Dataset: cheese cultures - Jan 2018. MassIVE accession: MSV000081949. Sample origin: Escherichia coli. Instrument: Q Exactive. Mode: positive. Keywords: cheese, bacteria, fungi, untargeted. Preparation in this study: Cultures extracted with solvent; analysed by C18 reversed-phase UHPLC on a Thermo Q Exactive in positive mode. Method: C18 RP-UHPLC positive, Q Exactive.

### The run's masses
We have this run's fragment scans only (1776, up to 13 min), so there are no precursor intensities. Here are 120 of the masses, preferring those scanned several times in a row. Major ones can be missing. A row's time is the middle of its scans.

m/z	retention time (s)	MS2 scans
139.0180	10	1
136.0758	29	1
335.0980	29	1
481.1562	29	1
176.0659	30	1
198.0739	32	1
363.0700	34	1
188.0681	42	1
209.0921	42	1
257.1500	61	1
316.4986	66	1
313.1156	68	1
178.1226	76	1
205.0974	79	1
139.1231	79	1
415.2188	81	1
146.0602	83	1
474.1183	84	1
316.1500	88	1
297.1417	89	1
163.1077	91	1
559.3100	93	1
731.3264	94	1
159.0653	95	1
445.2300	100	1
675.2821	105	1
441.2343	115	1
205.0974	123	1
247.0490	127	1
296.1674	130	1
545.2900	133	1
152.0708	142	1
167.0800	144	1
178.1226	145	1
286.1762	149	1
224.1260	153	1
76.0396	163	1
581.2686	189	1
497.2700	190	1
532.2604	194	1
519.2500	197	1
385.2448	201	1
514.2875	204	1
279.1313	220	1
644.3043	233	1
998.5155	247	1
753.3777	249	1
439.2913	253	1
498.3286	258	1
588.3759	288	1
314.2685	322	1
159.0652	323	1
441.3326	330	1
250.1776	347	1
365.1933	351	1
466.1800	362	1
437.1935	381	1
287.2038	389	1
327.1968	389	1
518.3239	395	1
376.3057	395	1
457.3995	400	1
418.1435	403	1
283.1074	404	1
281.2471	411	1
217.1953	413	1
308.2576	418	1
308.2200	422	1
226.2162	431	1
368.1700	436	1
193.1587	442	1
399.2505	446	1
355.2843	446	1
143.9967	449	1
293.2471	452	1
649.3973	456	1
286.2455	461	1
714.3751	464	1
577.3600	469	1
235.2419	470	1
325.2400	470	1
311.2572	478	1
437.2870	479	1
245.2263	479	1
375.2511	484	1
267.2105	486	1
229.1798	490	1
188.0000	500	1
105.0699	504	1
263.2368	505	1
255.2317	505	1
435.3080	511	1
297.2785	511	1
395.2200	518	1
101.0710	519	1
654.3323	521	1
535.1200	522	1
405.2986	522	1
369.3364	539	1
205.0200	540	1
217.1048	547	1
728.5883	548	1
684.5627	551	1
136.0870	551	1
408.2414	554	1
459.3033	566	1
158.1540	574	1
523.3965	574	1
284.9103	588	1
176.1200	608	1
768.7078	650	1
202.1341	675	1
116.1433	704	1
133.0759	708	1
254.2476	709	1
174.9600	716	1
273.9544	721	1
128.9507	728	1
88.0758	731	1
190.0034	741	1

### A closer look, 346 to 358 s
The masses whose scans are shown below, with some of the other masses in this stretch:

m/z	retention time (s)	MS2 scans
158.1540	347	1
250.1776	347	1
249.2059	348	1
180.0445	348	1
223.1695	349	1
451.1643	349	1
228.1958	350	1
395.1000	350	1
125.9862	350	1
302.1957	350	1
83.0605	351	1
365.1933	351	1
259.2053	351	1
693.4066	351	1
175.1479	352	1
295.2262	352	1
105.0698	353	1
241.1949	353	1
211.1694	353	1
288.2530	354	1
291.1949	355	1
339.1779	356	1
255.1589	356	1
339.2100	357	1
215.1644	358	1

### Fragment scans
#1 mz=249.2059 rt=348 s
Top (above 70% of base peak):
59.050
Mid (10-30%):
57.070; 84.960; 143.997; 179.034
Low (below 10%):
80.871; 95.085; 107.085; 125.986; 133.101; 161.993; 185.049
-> Ion C13H29O4+, likely [M+H]+ of C13H28O4; structure open. (p = 0.77). Likely class: Organooxygen compounds. A better scan would help confirm this.
Peak formulas, by exact mass: 133.101 C10H13+; 107.085 C8H11+; 95.085 C7H11+; 59.050 C3H7O+; 57.070 C4H9+
Possible structures for C13H28O4 [M+H]+ (probability): 3-[3-(3-butoxypropoxy)propoxy]propan-1-ol, CCCCOCCCOCCCOCCCO, p=5%; Tri(propylene glycol) butyl ether, CCCCOCC(C)OCC(C)OCC(C)O, p=4%; Tripropylene glycol butyl ether, CCCCOC(CC)OC(C)COC(O)CC, p=3%; something else, p=88%

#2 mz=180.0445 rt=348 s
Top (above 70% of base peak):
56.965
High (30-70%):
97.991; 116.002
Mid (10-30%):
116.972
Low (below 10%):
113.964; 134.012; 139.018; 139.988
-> Probably not a sample metabolite as such: calcium adduct ion, CaC6H10N3O+. (p = 0.94)

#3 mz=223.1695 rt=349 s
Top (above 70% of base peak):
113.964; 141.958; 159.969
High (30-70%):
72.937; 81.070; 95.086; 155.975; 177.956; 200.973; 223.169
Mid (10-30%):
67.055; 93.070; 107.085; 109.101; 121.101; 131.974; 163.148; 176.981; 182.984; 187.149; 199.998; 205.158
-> Ion formula probably C14H23O2+. Some main peaks are unassigned, so the spectrum may be mixed.

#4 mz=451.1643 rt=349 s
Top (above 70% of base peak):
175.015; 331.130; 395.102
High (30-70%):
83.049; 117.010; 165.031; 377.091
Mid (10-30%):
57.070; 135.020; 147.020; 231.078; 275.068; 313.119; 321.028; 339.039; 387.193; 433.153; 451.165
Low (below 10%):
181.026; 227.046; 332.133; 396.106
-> Ion formula probably C19H33O8P2+. (p = 0.61).
Peak formulas, by exact mass: 451.165 precursor; 433.153 C19H31O7P2+ (loss of H2O); 395.102 C15H25O8P2+ (loss of C4H8); 377.091 C15H23O7P2+ (loss of C4H10O); 339.039 C11H17O8P2+; 321.028 C11H15O7P2+; 313.119 C15H22O5P+; 231.078 C10H16O4P+; 227.046 C10H12O4P+; 181.026 C5H10O5P+; 175.015 C6H8O4P+; 165.031 C5H10O4P+; 147.020 C5H8O3P+; 135.020 C4H8O3P+; 83.049 C5H7O+; 57.070 C4H9+

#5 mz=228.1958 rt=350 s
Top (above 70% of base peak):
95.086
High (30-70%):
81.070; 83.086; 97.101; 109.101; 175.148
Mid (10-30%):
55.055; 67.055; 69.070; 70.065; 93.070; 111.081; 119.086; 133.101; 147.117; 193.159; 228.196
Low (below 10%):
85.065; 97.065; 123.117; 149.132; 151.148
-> Ion formula C13H26NO2+; adduct and structure open. (p = 1.00). Likely class: Fatty Acyls.
Peak formulas, by exact mass: 228.196 precursor; 193.159 C13H21O+ (loss of H2O + NH3); 175.148 C13H19+ (loss of 2 H2O + NH3); 151.148 C11H19+ (loss of C2H7NO2); 149.132 C11H17+; 147.117 C11H15+; 133.101 C10H13+; 123.117 C9H15+; 119.086 C9H11+; 111.081 C7H11O+; 109.101 C8H13+; 97.101 C7H13+; 97.065 C6H9O+; 95.086 C7H11+; 93.070 C7H9+; 85.065 C5H9O+; 83.086 C6H11+; 81.070 C6H9+; 70.065 C4H8N+; 69.070 C5H9+; 67.055 C5H7+; 55.055 C4H7+

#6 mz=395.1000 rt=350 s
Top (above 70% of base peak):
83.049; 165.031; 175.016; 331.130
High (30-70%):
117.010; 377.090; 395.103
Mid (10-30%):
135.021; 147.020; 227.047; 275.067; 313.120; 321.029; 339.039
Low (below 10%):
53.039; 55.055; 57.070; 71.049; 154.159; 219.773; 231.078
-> Mass differences fit H2O to 377.090, C4H8 to 339.039. Ranked ion formulas (unconfirmed): C18H20ClN2O6+, score 0.57. If right, neutral C18H19ClN2O6, [M+H]+. Under C18H20ClN2O6+: assigned ions: 377.090 C18H18ClN2O5+, 339.039 C14H12ClN2O6+, 331.130 C17H19N2O5+, 313.120 C17H17N2O4+, 231.078 C11H16ClO3+, 227.047 C11H12ClO3+, 175.016 C7H8ClO3+, 165.031 C6H10ClO3+, 147.020 C6H8ClO2+, 135.021 C5H8ClO2+, 117.010 C5H6ClO+, 83.049 C5H7O+, 71.049 C4H7O+, 57.070 C4H9+, 55.055 C4H7+. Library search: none.

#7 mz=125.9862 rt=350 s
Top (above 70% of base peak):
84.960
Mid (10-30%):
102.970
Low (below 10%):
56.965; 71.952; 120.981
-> Probably not a sample metabolite as such: calcium adduct ion, CaC3H4NO2+. (p = 0.65)

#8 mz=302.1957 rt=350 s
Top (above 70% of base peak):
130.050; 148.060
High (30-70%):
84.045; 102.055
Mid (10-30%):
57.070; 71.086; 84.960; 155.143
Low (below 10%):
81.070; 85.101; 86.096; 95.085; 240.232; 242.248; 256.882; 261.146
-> C15H27NO5, seen as [M+H]+. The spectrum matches Glu-C10:0, CCCCCCCCCC(=O)NC(CCC(=O)O)C(=O)O (MSI level 2).
Peak formulas, by exact mass: 155.143 C10H19O+ (piece *C(=O)CCCCCCCCC); 148.060 C5H10NO4+ (piece *NC(CCC(=O)O)C(=O)O); 130.050 C5H8NO3+; 102.055 C4H8NO2+; 95.085 C7H11+; 85.101 C6H13+ (piece *CCCCCC); 84.045 C4H6NO+; 81.070 C6H9+; 71.086 C5H11+ (piece *CCCCC); 57.070 C4H9+ (piece *CCCC)

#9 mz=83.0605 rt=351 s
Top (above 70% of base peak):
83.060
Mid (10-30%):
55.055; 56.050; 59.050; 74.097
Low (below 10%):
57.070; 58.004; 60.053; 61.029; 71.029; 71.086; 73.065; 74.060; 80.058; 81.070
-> Ion formula probably C4H7N2+.

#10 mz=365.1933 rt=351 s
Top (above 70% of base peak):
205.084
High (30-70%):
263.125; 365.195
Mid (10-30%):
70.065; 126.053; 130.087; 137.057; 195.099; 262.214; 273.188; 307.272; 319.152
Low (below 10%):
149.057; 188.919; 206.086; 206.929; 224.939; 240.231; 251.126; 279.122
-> Mass differences fit C2H6O to 319.152. Small ions: 130.087 C6H12NO2+, 70.065 C4H8N+. Formula: undetermined. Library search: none.

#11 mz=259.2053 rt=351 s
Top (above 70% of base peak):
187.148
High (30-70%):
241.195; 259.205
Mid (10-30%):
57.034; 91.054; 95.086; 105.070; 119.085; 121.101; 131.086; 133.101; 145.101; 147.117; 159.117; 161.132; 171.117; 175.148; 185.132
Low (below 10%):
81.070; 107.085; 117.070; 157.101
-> Ion formula C18H27O+; adduct and structure open. (p = 1.00).
Peak formulas, by exact mass: 259.205 precursor; 241.195 C18H25+ (loss of H2O); 187.148 C14H19+ (loss of C4H8O); 185.132 C14H17+ (loss of C4H10O); 175.148 C13H19+ (loss of C5H8O); 171.117 C13H15+ (loss of C5H12O); 161.132 C12H17+ (loss of C6H10O); 159.117 C12H15+; 157.101 C12H13+; 147.117 C11H15+; 145.101 C11H13+; 133.101 C10H13+; 131.086 C10H11+; 121.101 C9H13+; 119.085 C9H11+; 117.070 C9H9+; 107.085 C8H11+; 105.070 C8H9+; 95.086 C7H11+; 91.054 C7H7+; 81.070 C6H9+; 57.034 C3H5O+

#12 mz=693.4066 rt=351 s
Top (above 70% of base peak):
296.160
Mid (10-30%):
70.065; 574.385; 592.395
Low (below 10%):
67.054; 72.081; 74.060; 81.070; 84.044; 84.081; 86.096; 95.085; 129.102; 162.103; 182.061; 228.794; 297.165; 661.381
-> Small ions: 162.103 C9H12N3+, 86.096 C5H12N+, 84.081 C5H10N+, 84.044 C4H6NO+, 72.081 C4H10N+, 70.065 C4H8N+, 67.054 C5H7+. Commonly read as 70.065 (proline immonium), though other structures fit. Ranked ion formulas (unconfirmed): C35H57N4O10+, score 0.09. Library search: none.

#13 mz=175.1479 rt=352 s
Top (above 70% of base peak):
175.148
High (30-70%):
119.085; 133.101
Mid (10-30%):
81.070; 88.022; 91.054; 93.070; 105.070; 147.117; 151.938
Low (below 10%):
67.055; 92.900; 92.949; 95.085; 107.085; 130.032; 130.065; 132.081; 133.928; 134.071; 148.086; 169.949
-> Ion formula C13H19+; adduct and structure open. (p = 1.00).
Peak formulas, by exact mass: 175.148 precursor; 147.117 C11H15+ (loss of C2H4); 133.101 C10H13+ (loss of C3H6); 119.085 C9H11+ (loss of C4H8); 107.085 C8H11+ (loss of C5H8); 105.070 C8H9+ (loss of C5H10); 95.085 C7H11+ (loss of C6H8); 93.070 C7H9+ (loss of C6H10); 91.054 C7H7+ (loss of C6H12); 81.070 C6H9+ (loss of C7H10); 67.055 C5H7+

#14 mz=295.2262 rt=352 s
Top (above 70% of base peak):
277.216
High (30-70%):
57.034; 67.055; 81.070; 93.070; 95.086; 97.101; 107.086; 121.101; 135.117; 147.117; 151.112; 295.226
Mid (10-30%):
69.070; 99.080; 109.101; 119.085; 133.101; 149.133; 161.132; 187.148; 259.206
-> Ion formula C18H31O3+; adduct and structure open. (p = 1.00).
Peak formulas, by exact mass: 295.226 precursor; 277.216 C18H29O2+ (loss of H2O); 259.206 C18H27O+ (loss of 2 H2O); 161.132 C12H17+; 151.112 C10H15O+; 149.133 C11H17+; 147.117 C11H15+; 135.117 C10H15+; 133.101 C10H13+; 121.101 C9H13+; 119.085 C9H11+; 109.101 C8H13+; 107.086 C8H11+; 99.080 C6H11O+; 97.101 C7H13+; 95.086 C7H11+; 93.070 C7H9+; 81.070 C6H9+; 69.070 C5H9+; 67.055 C5H7+; 57.034 C3H5O+

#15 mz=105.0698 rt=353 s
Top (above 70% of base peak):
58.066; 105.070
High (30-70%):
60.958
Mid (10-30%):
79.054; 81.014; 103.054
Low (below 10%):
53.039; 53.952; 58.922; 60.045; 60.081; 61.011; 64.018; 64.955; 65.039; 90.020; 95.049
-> Ion formula probably C8H9+.

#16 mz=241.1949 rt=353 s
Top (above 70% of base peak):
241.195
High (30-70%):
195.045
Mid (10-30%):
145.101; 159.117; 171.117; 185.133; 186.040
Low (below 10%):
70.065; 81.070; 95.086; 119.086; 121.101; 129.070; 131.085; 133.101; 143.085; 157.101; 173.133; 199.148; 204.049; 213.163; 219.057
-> Ion formula C18H25+; adduct and structure open. (p = 1.00).
Peak formulas, by exact mass: 241.195 precursor; 213.163 C16H21+ (loss of C2H4); 199.148 C15H19+ (loss of C3H6); 185.133 C14H17+ (loss of C4H8); 173.133 C13H17+ (loss of C5H8); 171.117 C13H15+ (loss of C5H10); 159.117 C12H15+ (loss of C6H10); 157.101 C12H13+ (loss of C6H12); 145.101 C11H13+ (loss of C7H12); 143.085 C11H11+ (loss of C7H14); 133.101 C10H13+; 131.085 C10H11+; 129.070 C10H9+; 121.101 C9H13+; 119.086 C9H11+; 95.086 C7H11+; 81.070 C6H9+

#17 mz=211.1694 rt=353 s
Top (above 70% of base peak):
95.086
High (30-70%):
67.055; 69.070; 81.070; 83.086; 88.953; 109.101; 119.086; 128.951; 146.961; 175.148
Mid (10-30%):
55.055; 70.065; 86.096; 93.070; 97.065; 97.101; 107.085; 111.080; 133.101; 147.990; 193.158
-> Mass differences fit H2O to 193.158, 2 H2O to 175.148. Small ions: 111.080 C7H11O+, 109.101 C8H13+, 107.085 C8H11+, 97.101 C7H13+, 97.065 C6H9O+, 95.086 C7H11+, 93.070 C7H9+, 83.086 C6H11+, 81.070 C6H9+, 69.070 C5H9+, 67.055 C5H7+, 55.055 C4H7+. Formula: undetermined. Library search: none.

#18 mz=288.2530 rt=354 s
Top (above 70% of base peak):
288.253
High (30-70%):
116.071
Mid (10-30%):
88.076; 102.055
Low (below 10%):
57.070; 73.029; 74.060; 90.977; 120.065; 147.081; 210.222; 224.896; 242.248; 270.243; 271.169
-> Likely 2-(dodecylamino)-3-hydroxybutanoic acid, CCCCCCCCCCCCNC(C(=O)O)C(C)O or a close isomer (C16H33NO3, [M+H]+). (p = 0.77).
Peak formulas, by exact mass: 288.253 precursor; 270.243 C16H32NO2+ (loss of H2O); 242.248 C15H32NO+ (loss of CH2O2); 116.071 C5H10NO2+; 102.055 C4H8NO2+; 88.076 C4H10NO+; 74.060 C3H8NO+; 73.029 C3H5O2+; 57.070 C4H9+
Possible structures for C16H33NO3 [M+H]+ (probability): 2-(dodecylamino)-3-hydroxybutanoic acid, CCCCCCCCCCCCNC(C(=O)O)C(C)O, p=34%; 3-[2-hydroxydodecyl(methyl)amino]propanoic acid, CCCCCCCCCCC(O)CN(C)CCC(=O)O, p=6%; something else, p=60%

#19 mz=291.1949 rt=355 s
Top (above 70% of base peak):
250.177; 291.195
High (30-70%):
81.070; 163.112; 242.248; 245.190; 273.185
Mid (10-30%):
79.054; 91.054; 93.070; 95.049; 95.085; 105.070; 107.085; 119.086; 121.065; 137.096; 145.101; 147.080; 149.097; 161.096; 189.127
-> Ion formula C18H27O3+; adduct and structure open. (p = 0.99).
Peak formulas, by exact mass: 291.195 precursor; 273.185 C18H25O2+ (loss of H2O); 245.190 C17H25O+ (loss of CH2O2); 189.127 C13H17O+; 163.112 C11H15O+; 161.096 C11H13O+; 149.097 C10H13O+; 147.080 C10H11O+; 145.101 C11H13+; 137.096 C9H13O+; 121.065 C8H9O+; 119.086 C9H11+; 107.085 C8H11+; 105.070 C8H9+; 95.085 C7H11+; 95.049 C6H7O+; 93.070 C7H9+; 91.054 C7H7+; 81.070 C6H9+; 79.054 C6H7+

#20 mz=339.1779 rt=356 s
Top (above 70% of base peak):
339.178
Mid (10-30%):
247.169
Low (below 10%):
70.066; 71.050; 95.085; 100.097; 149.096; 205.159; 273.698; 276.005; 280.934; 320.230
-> Small ions: 149.096 C10H13O+, 95.085 C7H11+, 71.050 C4H7O+, 70.066 C4H8N+. Commonly read as 70.066 (proline immonium), though other structures fit. Formula: undetermined. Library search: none.

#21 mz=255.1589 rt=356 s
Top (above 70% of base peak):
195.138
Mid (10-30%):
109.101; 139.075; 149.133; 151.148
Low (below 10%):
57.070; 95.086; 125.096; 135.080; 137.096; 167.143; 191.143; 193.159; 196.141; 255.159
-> Ion formula C14H23O4+; adduct and structure open. (p = 0.99).
Peak formulas, by exact mass: 255.159 precursor; 195.138 C12H19O2+ (loss of C2H4O2); 193.159 C13H21O+ (loss of CH2O3); 191.143 C13H19O+ (loss of CH2O2 + H2O); 167.143 C11H19O+ (loss of C3H4O3); 151.148 C11H19+; 149.133 C11H17+; 139.075 C8H11O2+; 137.096 C9H13O+; 135.080 C9H11O+; 125.096 C8H13O+; 109.101 C8H13+; 95.086 C7H11+; 57.070 C4H9+

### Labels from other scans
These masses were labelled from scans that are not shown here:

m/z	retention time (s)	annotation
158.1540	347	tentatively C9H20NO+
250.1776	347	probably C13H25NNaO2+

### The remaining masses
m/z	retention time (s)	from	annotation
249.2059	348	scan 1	probably C13H28O4 [M+H]+
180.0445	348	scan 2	probably a calcium adduct ion
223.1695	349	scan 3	tentatively C14H23O2+ (the spectrum may be mixed)
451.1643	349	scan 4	tentatively C19H33O8P2+
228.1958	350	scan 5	C13H26NO2+
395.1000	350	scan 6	unassigned
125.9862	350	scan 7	probably a calcium adduct ion
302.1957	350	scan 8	putatively Glu-C10:0, C15H27NO5 [M+H]+
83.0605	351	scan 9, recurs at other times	tentatively C4H7N2+ (perhaps background, or a peak's tail)
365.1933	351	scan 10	unassigned
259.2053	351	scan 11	C18H27O+
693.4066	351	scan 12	unassigned
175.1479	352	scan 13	C13H19+
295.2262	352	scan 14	C18H31O3+
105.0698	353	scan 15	tentatively C8H9+
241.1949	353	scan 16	C18H25+
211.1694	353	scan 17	unassigned
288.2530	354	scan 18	likely 2-(dodecylamino)-3-hydroxybutanoic acid or an isomer, C16H33NO3 [M+H]+
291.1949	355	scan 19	C18H27O3+
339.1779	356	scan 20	unassigned
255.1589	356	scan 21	C14H23O4+
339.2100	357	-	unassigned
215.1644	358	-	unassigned